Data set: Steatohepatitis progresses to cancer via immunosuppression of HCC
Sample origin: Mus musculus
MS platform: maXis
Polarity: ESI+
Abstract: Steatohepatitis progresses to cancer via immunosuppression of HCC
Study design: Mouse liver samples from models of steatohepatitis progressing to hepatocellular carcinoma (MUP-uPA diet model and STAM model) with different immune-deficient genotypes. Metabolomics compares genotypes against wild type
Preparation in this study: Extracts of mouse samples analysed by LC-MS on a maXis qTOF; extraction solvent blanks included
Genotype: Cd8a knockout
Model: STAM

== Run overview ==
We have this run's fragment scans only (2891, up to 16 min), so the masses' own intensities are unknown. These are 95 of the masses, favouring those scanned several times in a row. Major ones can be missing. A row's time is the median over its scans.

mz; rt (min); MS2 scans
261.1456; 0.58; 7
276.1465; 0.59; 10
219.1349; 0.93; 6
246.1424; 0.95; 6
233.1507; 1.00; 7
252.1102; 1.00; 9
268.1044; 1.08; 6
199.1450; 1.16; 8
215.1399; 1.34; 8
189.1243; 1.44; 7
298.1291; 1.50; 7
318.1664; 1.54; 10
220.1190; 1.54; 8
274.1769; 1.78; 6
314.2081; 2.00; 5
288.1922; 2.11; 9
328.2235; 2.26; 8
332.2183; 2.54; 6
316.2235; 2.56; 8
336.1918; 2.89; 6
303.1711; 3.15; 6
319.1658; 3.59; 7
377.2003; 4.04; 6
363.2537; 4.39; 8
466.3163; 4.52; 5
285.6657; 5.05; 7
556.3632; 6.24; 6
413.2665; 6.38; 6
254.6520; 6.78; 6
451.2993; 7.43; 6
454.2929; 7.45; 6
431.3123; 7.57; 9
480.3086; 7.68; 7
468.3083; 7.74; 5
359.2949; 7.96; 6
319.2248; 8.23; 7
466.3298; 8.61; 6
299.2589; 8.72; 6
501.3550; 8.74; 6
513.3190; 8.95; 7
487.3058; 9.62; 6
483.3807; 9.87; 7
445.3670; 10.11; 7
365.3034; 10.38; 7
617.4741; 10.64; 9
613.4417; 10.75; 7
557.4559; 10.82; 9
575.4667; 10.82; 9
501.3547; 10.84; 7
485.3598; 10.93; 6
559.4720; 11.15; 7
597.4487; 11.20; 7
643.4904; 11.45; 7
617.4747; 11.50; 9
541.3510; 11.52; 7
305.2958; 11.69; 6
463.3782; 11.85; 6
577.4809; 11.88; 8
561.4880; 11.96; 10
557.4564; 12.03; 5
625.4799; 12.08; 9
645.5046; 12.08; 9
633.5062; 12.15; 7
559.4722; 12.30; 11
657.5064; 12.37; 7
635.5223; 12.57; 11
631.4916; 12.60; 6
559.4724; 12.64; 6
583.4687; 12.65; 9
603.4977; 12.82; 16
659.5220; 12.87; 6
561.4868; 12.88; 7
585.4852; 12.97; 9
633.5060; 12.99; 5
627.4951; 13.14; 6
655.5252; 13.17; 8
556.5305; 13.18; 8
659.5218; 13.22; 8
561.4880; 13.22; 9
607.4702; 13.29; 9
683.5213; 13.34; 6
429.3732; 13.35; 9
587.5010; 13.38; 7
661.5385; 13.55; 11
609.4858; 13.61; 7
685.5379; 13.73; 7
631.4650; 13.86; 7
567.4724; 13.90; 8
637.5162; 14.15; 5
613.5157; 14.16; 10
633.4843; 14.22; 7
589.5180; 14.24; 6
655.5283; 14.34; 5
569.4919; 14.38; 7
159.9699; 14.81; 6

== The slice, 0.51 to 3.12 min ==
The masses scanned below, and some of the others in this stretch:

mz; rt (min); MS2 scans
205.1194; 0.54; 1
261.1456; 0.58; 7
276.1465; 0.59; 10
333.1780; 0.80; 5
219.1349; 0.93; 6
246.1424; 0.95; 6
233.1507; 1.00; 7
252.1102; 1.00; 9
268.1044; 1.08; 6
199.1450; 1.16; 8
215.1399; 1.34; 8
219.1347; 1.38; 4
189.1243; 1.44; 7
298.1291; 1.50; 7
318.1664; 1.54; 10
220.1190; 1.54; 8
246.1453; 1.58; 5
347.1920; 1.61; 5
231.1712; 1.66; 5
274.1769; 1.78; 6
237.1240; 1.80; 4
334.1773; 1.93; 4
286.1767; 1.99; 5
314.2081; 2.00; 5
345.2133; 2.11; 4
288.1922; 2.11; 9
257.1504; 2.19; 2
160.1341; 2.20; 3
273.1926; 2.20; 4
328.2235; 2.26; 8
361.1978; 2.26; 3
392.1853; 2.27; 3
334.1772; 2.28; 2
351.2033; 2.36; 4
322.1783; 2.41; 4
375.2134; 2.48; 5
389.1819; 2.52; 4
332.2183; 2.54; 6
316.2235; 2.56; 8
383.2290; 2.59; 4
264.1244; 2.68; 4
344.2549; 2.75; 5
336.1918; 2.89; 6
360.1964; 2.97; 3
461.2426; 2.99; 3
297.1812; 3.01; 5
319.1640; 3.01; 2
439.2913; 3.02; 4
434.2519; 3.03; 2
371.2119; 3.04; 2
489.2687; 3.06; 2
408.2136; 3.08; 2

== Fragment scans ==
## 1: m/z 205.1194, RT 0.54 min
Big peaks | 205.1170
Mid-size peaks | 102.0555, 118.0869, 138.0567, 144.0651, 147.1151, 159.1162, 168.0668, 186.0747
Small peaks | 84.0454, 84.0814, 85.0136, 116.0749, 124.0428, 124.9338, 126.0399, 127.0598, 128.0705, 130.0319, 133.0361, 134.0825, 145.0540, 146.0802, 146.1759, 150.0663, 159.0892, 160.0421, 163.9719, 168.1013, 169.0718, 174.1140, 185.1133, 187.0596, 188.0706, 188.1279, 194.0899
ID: Best ion formula, uncertain: C8H17N2O4+. This scan alone may not settle the call.

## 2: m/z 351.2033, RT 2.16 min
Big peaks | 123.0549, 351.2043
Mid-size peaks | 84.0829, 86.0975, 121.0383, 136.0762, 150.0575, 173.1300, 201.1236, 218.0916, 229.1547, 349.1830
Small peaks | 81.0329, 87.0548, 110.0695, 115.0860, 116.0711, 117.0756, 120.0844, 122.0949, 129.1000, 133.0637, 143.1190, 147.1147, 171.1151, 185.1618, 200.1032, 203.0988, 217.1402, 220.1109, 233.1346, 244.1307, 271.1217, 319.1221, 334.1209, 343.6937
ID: C17H27N4O4+; most likely C17H26N4O4 as [M+H]+. No structure assigned. This scan alone may not settle the call. (p = 0.81).
Fragment ions:
  351.2043 precursor
  271.1217 C14H15N4O2+
  244.1307 C10H18N3O4+ loss of C7H9N
  229.1547 C11H21N2O3+ loss of C6H6N2O
  218.0916 C11H12N3O2+ loss of C6H15NO2
  201.1236 C9H17N2O3+ loss of C8H10N2O
  200.1032 C8H14N3O3+ loss of C9H13NO
  173.1300 C8H17N2O2+ loss of C9H10N2O2
  147.1147 C6H15N2O2+
  143.1190 C7H15N2O+
  136.0762 C8H10NO+
  123.0549 C6H7N2O+
  121.0383 C6H5N2O+
  116.0711 C5H10NO2+
  115.0860 C5H11N2O+
  87.0548 C3H7N2O+
  86.0975 C5H12N+
  81.0329 C5H5O+

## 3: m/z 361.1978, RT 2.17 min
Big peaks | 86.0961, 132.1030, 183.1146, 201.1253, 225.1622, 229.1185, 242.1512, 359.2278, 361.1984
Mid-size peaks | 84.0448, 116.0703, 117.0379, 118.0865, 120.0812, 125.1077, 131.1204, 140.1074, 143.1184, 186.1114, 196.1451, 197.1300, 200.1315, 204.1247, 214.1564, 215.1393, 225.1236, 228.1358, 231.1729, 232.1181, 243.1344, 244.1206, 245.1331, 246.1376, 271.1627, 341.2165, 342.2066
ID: Best ion formula, uncertain: C16H29N2O7+. This scan alone may not settle the call. (p = 0.72).
Fragment ions:
  361.1984 precursor
  243.1344 C11H19N2O4+ loss of C5H10O3
  232.1181 C10H18NO5+ loss of C6H11NO2
  231.1729 C11H23N2O3+ loss of C5H6O4
  229.1185 C10H17N2O4+ loss of C6H12O3
  225.1622 C12H21N2O2+ loss of C4H8O5
  225.1236 C11H17N2O3+ loss of C5H12O4
  215.1393 C10H19N2O3+ loss of C6H10O4
  204.1247 C9H18NO4+ loss of C7H11NO3
  201.1253 C9H17N2O3+ loss of C7H12O4
  197.1300 C10H17N2O2+ loss of C6H12O5
  186.1114 C9H16NO3+ loss of C7H13NO4
  183.1146 C9H15N2O2+ loss of C7H14O5
  143.1184 C7H15N2O+
  140.1074 C8H14NO+
  132.1030 C6H14NO2+
  125.1077 C7H13N2+
  120.0812 C8H10N+
  118.0865 C5H12NO2+
  116.0703 C5H10NO2+
  86.0961 C5H12N+
  84.0448 C4H6NO+

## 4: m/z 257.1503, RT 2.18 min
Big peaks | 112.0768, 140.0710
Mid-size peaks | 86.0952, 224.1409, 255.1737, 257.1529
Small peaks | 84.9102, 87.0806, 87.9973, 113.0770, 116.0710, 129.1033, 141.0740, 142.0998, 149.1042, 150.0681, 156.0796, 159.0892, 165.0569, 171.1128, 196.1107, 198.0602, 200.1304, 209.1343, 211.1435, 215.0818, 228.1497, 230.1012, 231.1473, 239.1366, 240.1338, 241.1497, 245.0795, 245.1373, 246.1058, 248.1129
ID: Best ion formula, uncertain: C12H21N2O4+. (p = 0.81).
Fragment ions:
  257.1529 precursor
  211.1435 C11H19N2O2+ loss of CH2O2
  200.1304 C10H18NO3+ loss of C2H3NO
  171.1128 C8H15N2O2+ loss of C4H6O2
  156.0796 C11H10N+
  140.0710 C7H10NO2+ loss of C5H11NO2
  129.1033 C6H13N2O+ loss of C6H8O3
  116.0710 C5H10NO2+ loss of C7H11NO2
  112.0768 C6H10NO+ loss of C6H11NO3
  87.0806 C5H11O+ loss of C7H10N2O3
  86.0952 C5H12N+ loss of C7H9NO4

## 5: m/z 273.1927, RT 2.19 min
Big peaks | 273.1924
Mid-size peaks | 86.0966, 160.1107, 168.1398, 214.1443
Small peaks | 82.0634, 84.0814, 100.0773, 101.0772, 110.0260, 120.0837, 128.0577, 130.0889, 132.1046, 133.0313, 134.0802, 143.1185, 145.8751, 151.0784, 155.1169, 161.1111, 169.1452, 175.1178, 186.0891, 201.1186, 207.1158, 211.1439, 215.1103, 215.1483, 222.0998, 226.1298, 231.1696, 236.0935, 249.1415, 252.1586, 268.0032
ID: C12H25N4O3+; most likely C12H24N4O3 as [M+H]+. No structure assigned. (p = 0.93). Class: Carboxylic acids and derivatives. This scan alone may not settle the call.
Ranked candidates for C12H24N4O3 [M+H]+:
  CCC(C)C(NC(=O)CCCCNC(=N)N)C(=O)O (in silico), p=0.11
  CC(C)CC(NC(=O)CCCCNC(=N)N)C(=O)O (in silico), p=0.07
  other, p=0.82
Fragment ions:
  273.1924 precursor
  231.1696 C11H23N2O3+ loss of CH2N2
  214.1443 C11H20NO3+ loss of CH5N3
  211.1439 C11H19N2O2+ loss of CH6N2O
  186.0891 C7H12N3O3+ loss of C5H13N
  175.1178 C6H15N4O2+ loss of C6H10O
  168.1398 C10H18NO+ loss of C2H7N3O2
  155.1169 C8H15N2O+ loss of C4H10N2O2
  143.1185 C7H15N2O+ loss of C5H10N2O2
  100.0773 C5H10NO+ loss of C7H15N3O2
  86.0966 C5H12N+ loss of C7H13N3O3
  84.0814 C5H10N+ loss of C7H15N3O3

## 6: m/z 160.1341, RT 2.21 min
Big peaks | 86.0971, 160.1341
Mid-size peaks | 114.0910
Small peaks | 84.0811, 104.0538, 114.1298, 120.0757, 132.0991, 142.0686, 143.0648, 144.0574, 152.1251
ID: The ion is C8H18NO2+. This scan alone may not settle the call. (p = 0.98).
Fragment ions:
  160.1341 precursor
  114.0910 C6H12NO+ loss of C2H6O
  86.0971 C5H12N+ loss of C3H6O2

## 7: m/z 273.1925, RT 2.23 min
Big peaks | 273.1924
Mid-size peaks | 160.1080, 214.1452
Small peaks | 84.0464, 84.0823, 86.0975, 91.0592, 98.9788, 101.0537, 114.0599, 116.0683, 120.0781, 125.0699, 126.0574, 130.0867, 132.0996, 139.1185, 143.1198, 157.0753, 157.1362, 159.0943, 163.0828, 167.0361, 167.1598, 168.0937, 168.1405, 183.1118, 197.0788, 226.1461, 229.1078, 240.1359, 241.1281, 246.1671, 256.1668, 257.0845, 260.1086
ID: C12H25N4O3+; most likely C12H24N4O3 as [M+H]+. No structure assigned. (p = 0.93). Class: Carboxylic acids and derivatives. This scan alone may not settle the call.
Ranked candidates for C12H24N4O3 [M+H]+:
  CCC(C)C(NC(=O)CCCCNC(=N)N)C(=O)O (in silico), p=0.11
  CC(C)CC(NC(=O)CCCCNC(=N)N)C(=O)O (in silico), p=0.07
  other, p=0.82
Fragment ions:
  273.1924 precursor
  256.1668 C12H22N3O3+ loss of NH3
  214.1452 C11H20NO3+ loss of CH5N3
  183.1118 C9H15N2O2+ loss of C3H10N2O
  163.0828 C4H11N4O3+ loss of C8H14
  160.1080 C6H14N3O2+ loss of C6H11NO
  143.1198 C7H15N2O+ loss of C5H10N2O2
  130.0867 C6H12NO2+ loss of C6H13N3O
  125.0699 C6H9N2O+ loss of C6H16N2O2
  86.0975 C5H12N+ loss of C7H13N3O3
  84.0823 C5H10N+ loss of C7H15N3O3

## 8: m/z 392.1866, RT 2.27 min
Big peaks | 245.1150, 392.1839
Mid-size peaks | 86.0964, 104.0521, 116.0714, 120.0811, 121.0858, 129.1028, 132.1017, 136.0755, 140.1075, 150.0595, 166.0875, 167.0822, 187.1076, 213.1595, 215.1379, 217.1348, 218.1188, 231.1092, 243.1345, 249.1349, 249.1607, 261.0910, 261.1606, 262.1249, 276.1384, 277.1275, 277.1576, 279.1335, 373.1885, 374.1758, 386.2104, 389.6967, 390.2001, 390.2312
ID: Neutral losses: H2O to 374.1758. Fragments with one fitting formula: 116.0714 C5H10NO2+, 86.0964 C5H12N+. Commonly read as 86.0964 (leucine or isoleucine immonium), though other structures fit. Formula candidates: C16H30N3O6S+, score 0.17.

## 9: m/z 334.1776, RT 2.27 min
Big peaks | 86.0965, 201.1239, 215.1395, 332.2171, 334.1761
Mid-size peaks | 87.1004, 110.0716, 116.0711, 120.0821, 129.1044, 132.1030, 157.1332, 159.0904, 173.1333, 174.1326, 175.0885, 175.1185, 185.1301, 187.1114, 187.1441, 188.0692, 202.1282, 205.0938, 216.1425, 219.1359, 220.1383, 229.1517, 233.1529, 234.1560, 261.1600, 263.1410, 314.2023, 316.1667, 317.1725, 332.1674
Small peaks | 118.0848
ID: C17H24N3O4+; most likely C17H23N3O4 as [M+H]+. No structure assigned. This scan alone may not settle the call. (p = 0.75).
Fragment ions:
  334.1761 precursor
  316.1667 C17H22N3O3+ loss of H2O
  263.1410 C14H19N2O3+ loss of C3H5NO
  261.1600 C15H21N2O2+ loss of C2H3NO2
  233.1529 C15H21O2+ loss of C2H3N3O2
  219.1359 C9H19N2O4+ loss of C8H5N
  215.1395 C10H19N2O3+ loss of C7H5NO
  201.1239 C9H17N2O3+ loss of C8H7NO
  188.0692 C11H10NO2+ loss of C6H14N2O2
  187.1441 C9H19N2O2+ loss of C8H5NO2
  187.1114 C13H15O+ loss of C4H9N3O3
  185.1301 C9H17N2O2+ loss of C8H7NO2
  175.0885 C10H11N2O+ loss of C7H13NO3
  173.1333 C13H17+ loss of C4H7N3O4
  159.0904 C10H11N2+ loss of C7H13NO4
  157.1332 C8H17N2O+ loss of C9H7NO3
  132.1030 C6H14NO2+
  120.0821 C8H10N+
  116.0711 C5H10NO2+
  110.0716 C5H8N3+
  86.0965 C5H12N+

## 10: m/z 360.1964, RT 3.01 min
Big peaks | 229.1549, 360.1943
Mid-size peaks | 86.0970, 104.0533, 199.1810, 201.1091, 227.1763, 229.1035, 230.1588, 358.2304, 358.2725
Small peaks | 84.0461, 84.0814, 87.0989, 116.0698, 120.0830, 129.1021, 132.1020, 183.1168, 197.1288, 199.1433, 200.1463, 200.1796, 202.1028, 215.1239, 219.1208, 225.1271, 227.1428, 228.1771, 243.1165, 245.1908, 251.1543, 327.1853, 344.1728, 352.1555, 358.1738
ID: C16H30N3O4S+; most likely C16H29N3O4S as [M+H]+. No structure assigned. (p = 0.79).
Ranked candidates for C16H29N3O4S [M+H]+:
  Met-Pro-Ile, CCC(C)C(NC(=O)C1CCCN1C(=O)C(N)CCSC)C(=O)O, p=0.16
  Met-Pro-Leu, CSCCC(N)C(=O)N1CCCC1C(=O)NC(CC(C)C)C(=O)O, p=0.05
  other, p=0.79
Fragment ions:
  360.1943 precursor
  243.1165 C11H19N2O2S+ loss of C5H11NO2
  229.1549 C11H21N2O3+ loss of C5H9NOS
  227.1763 C12H23N2O2+ loss of C4H7NO2S
  225.1271 C8H21N2O3S+ loss of C8H9NO
  215.1239 C10H19N2OS+ loss of C6H11NO3
  199.1810 C11H23N2O+ loss of C5H7NO3S
  199.1433 C10H19N2O2+ loss of C6H11NO2S
  197.1288 C10H17N2O2+ loss of C6H13NO2S
  129.1021 C6H13N2O+
  120.0830 C5H14NS+
  116.0698 C5H10NO2+
  104.0533 C4H10NS+
  86.0970 C5H12N+
  84.0814 C5H10N+
  84.0461 C4H6NO+

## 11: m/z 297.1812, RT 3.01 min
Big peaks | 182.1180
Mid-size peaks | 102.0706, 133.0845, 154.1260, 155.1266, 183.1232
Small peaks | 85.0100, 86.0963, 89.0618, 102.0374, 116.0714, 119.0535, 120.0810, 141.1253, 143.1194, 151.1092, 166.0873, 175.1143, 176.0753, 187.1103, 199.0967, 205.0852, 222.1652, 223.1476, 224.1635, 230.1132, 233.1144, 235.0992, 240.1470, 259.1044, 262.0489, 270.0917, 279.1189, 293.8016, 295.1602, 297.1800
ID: Best ion formula, uncertain: C15H25N2O4+. (p = 0.59).
Fragment ions:
  297.1800 precursor
  187.1103 C13H15O+
  182.1180 C10H16NO2+ loss of C5H9NO2
  166.0873 C9H12NO2+ loss of C6H13NO2
  151.1092 C5H15N2O3+ loss of C10H10O
  120.0810 C8H10N+ loss of C7H15NO4
  116.0714 C5H10NO2+ loss of C10H15NO2
  86.0963 C5H12N+

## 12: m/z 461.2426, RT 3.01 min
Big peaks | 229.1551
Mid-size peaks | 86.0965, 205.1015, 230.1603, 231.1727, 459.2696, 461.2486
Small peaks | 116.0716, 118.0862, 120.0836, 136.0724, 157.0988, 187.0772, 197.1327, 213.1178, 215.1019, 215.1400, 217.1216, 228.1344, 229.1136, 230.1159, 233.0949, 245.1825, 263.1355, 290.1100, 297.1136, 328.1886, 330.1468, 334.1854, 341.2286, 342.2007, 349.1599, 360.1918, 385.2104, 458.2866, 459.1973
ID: C20H37N4O6S+; most likely C20H36N4O6S as [M+H]+. No structure assigned. (p = 0.90). Class: Carboxylic acids and derivatives.
Ranked candidates for C20H36N4O6S [M+H]+:
  CCC(C)C(NC(=O)C1CCCN1C(=O)C(CCSC)NC(=O)C(N)C(C)O)C(=O)O (in silico), p=0.08
  CSCCC(NC(=O)C(N)C(C)O)C(=O)N1CCCC1C(=O)NC(CC(C)C)C(=O)O (in silico), p=0.03
  other, p=0.89
Fragment ions:
  461.2486 precursor
  263.1355 C9H19N4O5+ loss of C11H18OS
  229.1551 C11H21N2O3+
  215.1400 C10H19N2O3+
  157.0988 C7H13N2O2+
  116.0716 C5H10NO2+
  86.0965 C5H12N+

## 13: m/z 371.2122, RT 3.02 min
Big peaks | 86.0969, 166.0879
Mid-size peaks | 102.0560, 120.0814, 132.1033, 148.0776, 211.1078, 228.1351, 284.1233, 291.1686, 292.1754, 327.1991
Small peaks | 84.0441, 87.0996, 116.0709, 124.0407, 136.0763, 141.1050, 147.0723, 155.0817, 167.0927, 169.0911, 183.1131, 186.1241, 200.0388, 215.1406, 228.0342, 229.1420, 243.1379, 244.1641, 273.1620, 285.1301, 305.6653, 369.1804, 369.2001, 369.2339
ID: Fragments with one fitting formula: 120.0814 C8H10N+, 116.0709 C5H10NO2+, 102.0560 C4H8NO2+, 86.0969 C5H12N+. Commonly read as 86.0969 (leucine or isoleucine immonium), though other structures fit.

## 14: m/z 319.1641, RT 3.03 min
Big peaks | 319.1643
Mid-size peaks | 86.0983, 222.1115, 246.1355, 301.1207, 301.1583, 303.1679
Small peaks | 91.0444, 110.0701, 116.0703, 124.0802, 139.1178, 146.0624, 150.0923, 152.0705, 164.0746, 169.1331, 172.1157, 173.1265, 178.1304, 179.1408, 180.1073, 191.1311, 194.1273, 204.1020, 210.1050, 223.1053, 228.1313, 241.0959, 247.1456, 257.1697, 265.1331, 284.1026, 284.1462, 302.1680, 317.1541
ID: Best ion formula, uncertain: C17H23N2O4+. This scan alone may not settle the call. (p = 0.59).
Ranked candidates for C17H22N2O4 [M+H]+:
  CCc1c(Cc2[nH]c(C(=O)O)c(C)c2CC)[nH]c(C(=O)O)c1C, p=0.14
  other, p=0.86
Fragment ions:
  319.1643 precursor
  301.1583 C17H21N2O3+ loss of H2O
  265.1331 C17H17N2O+ loss of 3 H2O
  247.1456 C14H19N2O2+ loss of C3H4O2
  241.0959 C14H13N2O2+
  222.1115 C12H16NO3+ loss of C5H7NO
  204.1020 C12H14NO2+ loss of C5H9NO2
  169.1331 C9H17N2O+ loss of C8H6O3
  152.0705 C8H10NO2+ loss of C9H13NO2
  150.0923 C9H12NO+ loss of C8H11NO3
  116.0703 C5H10NO2+
  86.0983 C5H12N+

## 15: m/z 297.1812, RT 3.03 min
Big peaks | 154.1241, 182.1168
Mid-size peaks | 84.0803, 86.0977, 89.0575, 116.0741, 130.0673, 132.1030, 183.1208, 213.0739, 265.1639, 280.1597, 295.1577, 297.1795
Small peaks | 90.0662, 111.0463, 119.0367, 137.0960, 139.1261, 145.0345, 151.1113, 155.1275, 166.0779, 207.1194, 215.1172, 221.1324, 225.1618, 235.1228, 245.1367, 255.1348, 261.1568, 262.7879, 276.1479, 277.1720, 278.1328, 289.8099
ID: Best ion formula, uncertain: C15H25N2O4+. (p = 0.61).
Fragment ions:
  297.1795 precursor
  255.1348 C12H19N2O4+ loss of C3H6
  225.1618 C12H21N2O2+ loss of C3H4O2
  215.1172 C13H15N2O+
  182.1168 C10H16NO2+ loss of C5H9NO2
  154.1241 C9H16NO+ loss of C6H9NO3
  151.1113 C10H15O+ loss of C5H10N2O3
  137.0960 C9H13O+ loss of C6H12N2O3
  132.1030 C6H14NO2+ loss of C9H11NO2
  86.0977 C5H12N+
  84.0803 C5H10N+

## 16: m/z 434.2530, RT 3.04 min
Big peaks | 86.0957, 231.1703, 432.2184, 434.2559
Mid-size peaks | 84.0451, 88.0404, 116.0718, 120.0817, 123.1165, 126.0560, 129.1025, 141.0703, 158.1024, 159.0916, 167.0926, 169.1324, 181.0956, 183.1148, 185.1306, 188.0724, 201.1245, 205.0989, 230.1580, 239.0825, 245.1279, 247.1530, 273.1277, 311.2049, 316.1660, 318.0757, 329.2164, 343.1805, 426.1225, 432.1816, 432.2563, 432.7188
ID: Neutral losses: C8H13NO5 to 231.1703. Fragments with one fitting formula: 120.0817 C8H10N+, 116.0718 C5H10NO2+, 88.0404 C3H6NO2+, 86.0957 C5H12N+, 84.0451 C4H6NO+. Commonly read as 120.0817 (phenylalanine immonium), 86.0957 (leucine or isoleucine immonium), 84.0451 (glutamate or glutamine fragment), though other structures fit.

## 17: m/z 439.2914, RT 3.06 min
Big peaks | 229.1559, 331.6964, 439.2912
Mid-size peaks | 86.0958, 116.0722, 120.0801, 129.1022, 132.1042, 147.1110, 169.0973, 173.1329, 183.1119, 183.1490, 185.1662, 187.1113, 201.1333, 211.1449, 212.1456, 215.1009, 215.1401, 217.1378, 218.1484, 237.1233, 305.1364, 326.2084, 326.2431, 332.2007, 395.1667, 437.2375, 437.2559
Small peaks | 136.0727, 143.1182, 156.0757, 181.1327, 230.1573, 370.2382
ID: C22H39N4O5+; most likely C22H38N4O5 as [M+H]+. No structure assigned. (p = 0.93). Class: Polypeptides. This scan alone may not settle the call.
Ranked candidates for C22H38N4O5 [M+H]+:
  CCC(C)C(N)C(=O)N1CCCC1C(=O)NC(CC(C)C)C(=O)N1CCCC1C(=O)O (in silico), p=0.06
  CC(C)CC(N)C(=O)N1CCCC1C(=O)NC(CC(C)C)C(=O)N1CCCC1C(=O)O (in silico), p=0.06
  CCC(C)C(NC(=O)C1CCCN1C(=O)C(N)CC(C)C)C(=O)N1CCCC1C(=O)O (in silico), p=0.04
  other, p=0.84
Fragment ions:
  439.2912 precursor
  326.2431 C17H32N3O3+ loss of C5H7NO2
  326.2084 C16H28N3O4+ loss of C6H11NO
  237.1233 C12H17N2O3+
  229.1559 C11H21N2O3+
  218.1484 C9H20N3O3+
  215.1401 C10H19N2O3+
  215.1009 C9H15N2O4+
  211.1449 C11H19N2O2+
  201.1333 C8H17N4O2+
  187.1113 C13H15O+
  185.1662 C10H21N2O+
  183.1490 C10H19N2O+
  183.1119 C9H15N2O2+
  181.1327 C10H17N2O+
  173.1329 C13H17+
  169.0973 C8H13N2O2+
  156.0757 C6H10N3O2+
  143.1182 C7H15N2O+
  136.0727 C3H10N3O3+
  129.1022 C6H13N2O+
  120.0801 C8H10N+
  116.0722 C5H10NO2+
  86.0958 C5H12N+

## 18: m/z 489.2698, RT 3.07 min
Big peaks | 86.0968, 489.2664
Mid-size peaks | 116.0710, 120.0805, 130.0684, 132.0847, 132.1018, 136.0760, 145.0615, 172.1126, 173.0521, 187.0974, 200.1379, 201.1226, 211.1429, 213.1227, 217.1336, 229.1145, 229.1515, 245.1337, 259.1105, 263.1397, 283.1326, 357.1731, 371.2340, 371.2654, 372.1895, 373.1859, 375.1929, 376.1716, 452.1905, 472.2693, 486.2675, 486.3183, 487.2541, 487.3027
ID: Fragments with one fitting formula: 116.0710 C5H10NO2+, 86.0968 C5H12N+. Commonly read as 86.0968 (leucine or isoleucine immonium), though other structures fit.

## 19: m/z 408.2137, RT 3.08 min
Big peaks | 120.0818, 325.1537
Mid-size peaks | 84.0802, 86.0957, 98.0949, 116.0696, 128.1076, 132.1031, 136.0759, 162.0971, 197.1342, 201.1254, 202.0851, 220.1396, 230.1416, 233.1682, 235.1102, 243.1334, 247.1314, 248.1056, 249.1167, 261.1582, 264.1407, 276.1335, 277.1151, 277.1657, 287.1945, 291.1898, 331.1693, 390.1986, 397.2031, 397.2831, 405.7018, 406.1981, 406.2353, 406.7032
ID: Best ion formula, uncertain: C20H30N3O6+. (p = 0.52).
Ranked candidates for C20H29N3O6 [M+H]+:
  Phe-Leu-Glu, CC(C)CC(NC(=O)C(N)Cc1ccccc1)C(=O)NC(CCC(=O)O)C(=O)O, p=0.07
  Phe-Glu-Ile, CCC(C)C(NC(=O)C(CCC(=O)O)NC(=O)C(N)Cc1ccccc1)C(=O)O, p=0.06
  Phe-Ile-Glu, CCC(C)C(NC(=O)C(N)Cc1ccccc1)C(=O)NC(CCC(=O)O)C(=O)O, p=0.04
  Phe-Glu-Leu, CC(C)CC(NC(=O)C(CCC(=O)O)NC(=O)C(N)Cc1ccccc1)C(=O)O, p=0.03
  other, p=0.80
Fragment ions:
  331.1693 C18H23N2O4+ loss of C2H7NO2
  325.1537 C19H21N2O3+
  287.1945 C14H27N2O4+ loss of C6H3NO2
  277.1657 C13H25O6+ loss of C7H5N3
  276.1335 C14H18N3O3+ loss of C6H12O3
  264.1407 C18H18NO+
  243.1334 C11H19N2O4+ loss of C9H11NO2
  202.0851 C12H12NO2+
  201.1254 C9H17N2O3+
  197.1342 C15H17+
  136.0759 C8H10NO+
  132.1031 C6H14NO2+
  128.1076 C7H14NO+
  120.0818 C8H10N+
  116.0696 C5H10NO2+
  86.0957 C5H12N+
  84.0802 C5H10N+

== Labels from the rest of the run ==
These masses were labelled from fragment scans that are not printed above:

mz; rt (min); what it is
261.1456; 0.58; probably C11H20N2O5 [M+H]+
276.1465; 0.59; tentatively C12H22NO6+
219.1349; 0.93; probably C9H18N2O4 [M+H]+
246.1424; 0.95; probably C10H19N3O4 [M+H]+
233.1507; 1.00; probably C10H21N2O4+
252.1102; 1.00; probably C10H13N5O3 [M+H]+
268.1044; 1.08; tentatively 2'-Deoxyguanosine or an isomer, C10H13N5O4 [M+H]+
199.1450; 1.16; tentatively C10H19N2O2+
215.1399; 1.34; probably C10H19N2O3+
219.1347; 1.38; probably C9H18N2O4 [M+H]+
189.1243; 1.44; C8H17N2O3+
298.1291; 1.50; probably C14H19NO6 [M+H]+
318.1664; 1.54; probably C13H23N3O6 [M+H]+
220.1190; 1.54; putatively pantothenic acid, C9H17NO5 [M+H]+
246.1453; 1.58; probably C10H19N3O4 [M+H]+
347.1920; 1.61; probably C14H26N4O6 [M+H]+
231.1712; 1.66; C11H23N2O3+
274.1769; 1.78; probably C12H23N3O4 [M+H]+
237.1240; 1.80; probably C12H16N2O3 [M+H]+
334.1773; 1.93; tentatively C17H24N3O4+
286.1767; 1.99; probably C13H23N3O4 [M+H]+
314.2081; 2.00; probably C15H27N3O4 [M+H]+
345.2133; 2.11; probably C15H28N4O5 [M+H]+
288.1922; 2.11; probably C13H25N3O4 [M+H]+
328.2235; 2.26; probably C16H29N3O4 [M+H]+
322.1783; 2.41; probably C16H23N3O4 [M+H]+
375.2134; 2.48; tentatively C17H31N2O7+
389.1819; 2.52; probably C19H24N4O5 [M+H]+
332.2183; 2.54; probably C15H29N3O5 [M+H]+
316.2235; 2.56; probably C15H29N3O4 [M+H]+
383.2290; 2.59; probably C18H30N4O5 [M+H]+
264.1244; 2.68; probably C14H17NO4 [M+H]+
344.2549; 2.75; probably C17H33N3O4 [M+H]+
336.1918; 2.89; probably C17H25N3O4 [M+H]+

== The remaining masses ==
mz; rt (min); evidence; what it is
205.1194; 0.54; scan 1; tentatively C8H17N2O4+
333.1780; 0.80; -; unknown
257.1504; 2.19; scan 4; tentatively C12H21N2O4+
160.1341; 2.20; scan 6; probably C8H18NO2+
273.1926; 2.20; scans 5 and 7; probably C12H24N4O3 [M+H]+
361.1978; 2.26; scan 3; tentatively C16H29N2O7+
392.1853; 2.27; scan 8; unknown
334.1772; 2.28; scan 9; probably C17H23N3O4 [M+H]+
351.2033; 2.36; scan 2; probably C17H26N4O4 [M+H]+
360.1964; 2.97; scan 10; probably C16H29N3O4S [M+H]+
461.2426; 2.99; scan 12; probably C20H36N4O6S [M+H]+
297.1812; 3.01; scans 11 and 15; tentatively C15H25N2O4+
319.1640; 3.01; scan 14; tentatively C17H23N2O4+
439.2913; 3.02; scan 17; probably C22H38N4O5 [M+H]+
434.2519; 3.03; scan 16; unknown
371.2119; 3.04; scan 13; unknown
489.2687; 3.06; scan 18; unknown
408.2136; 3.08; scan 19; tentatively C20H30N3O6+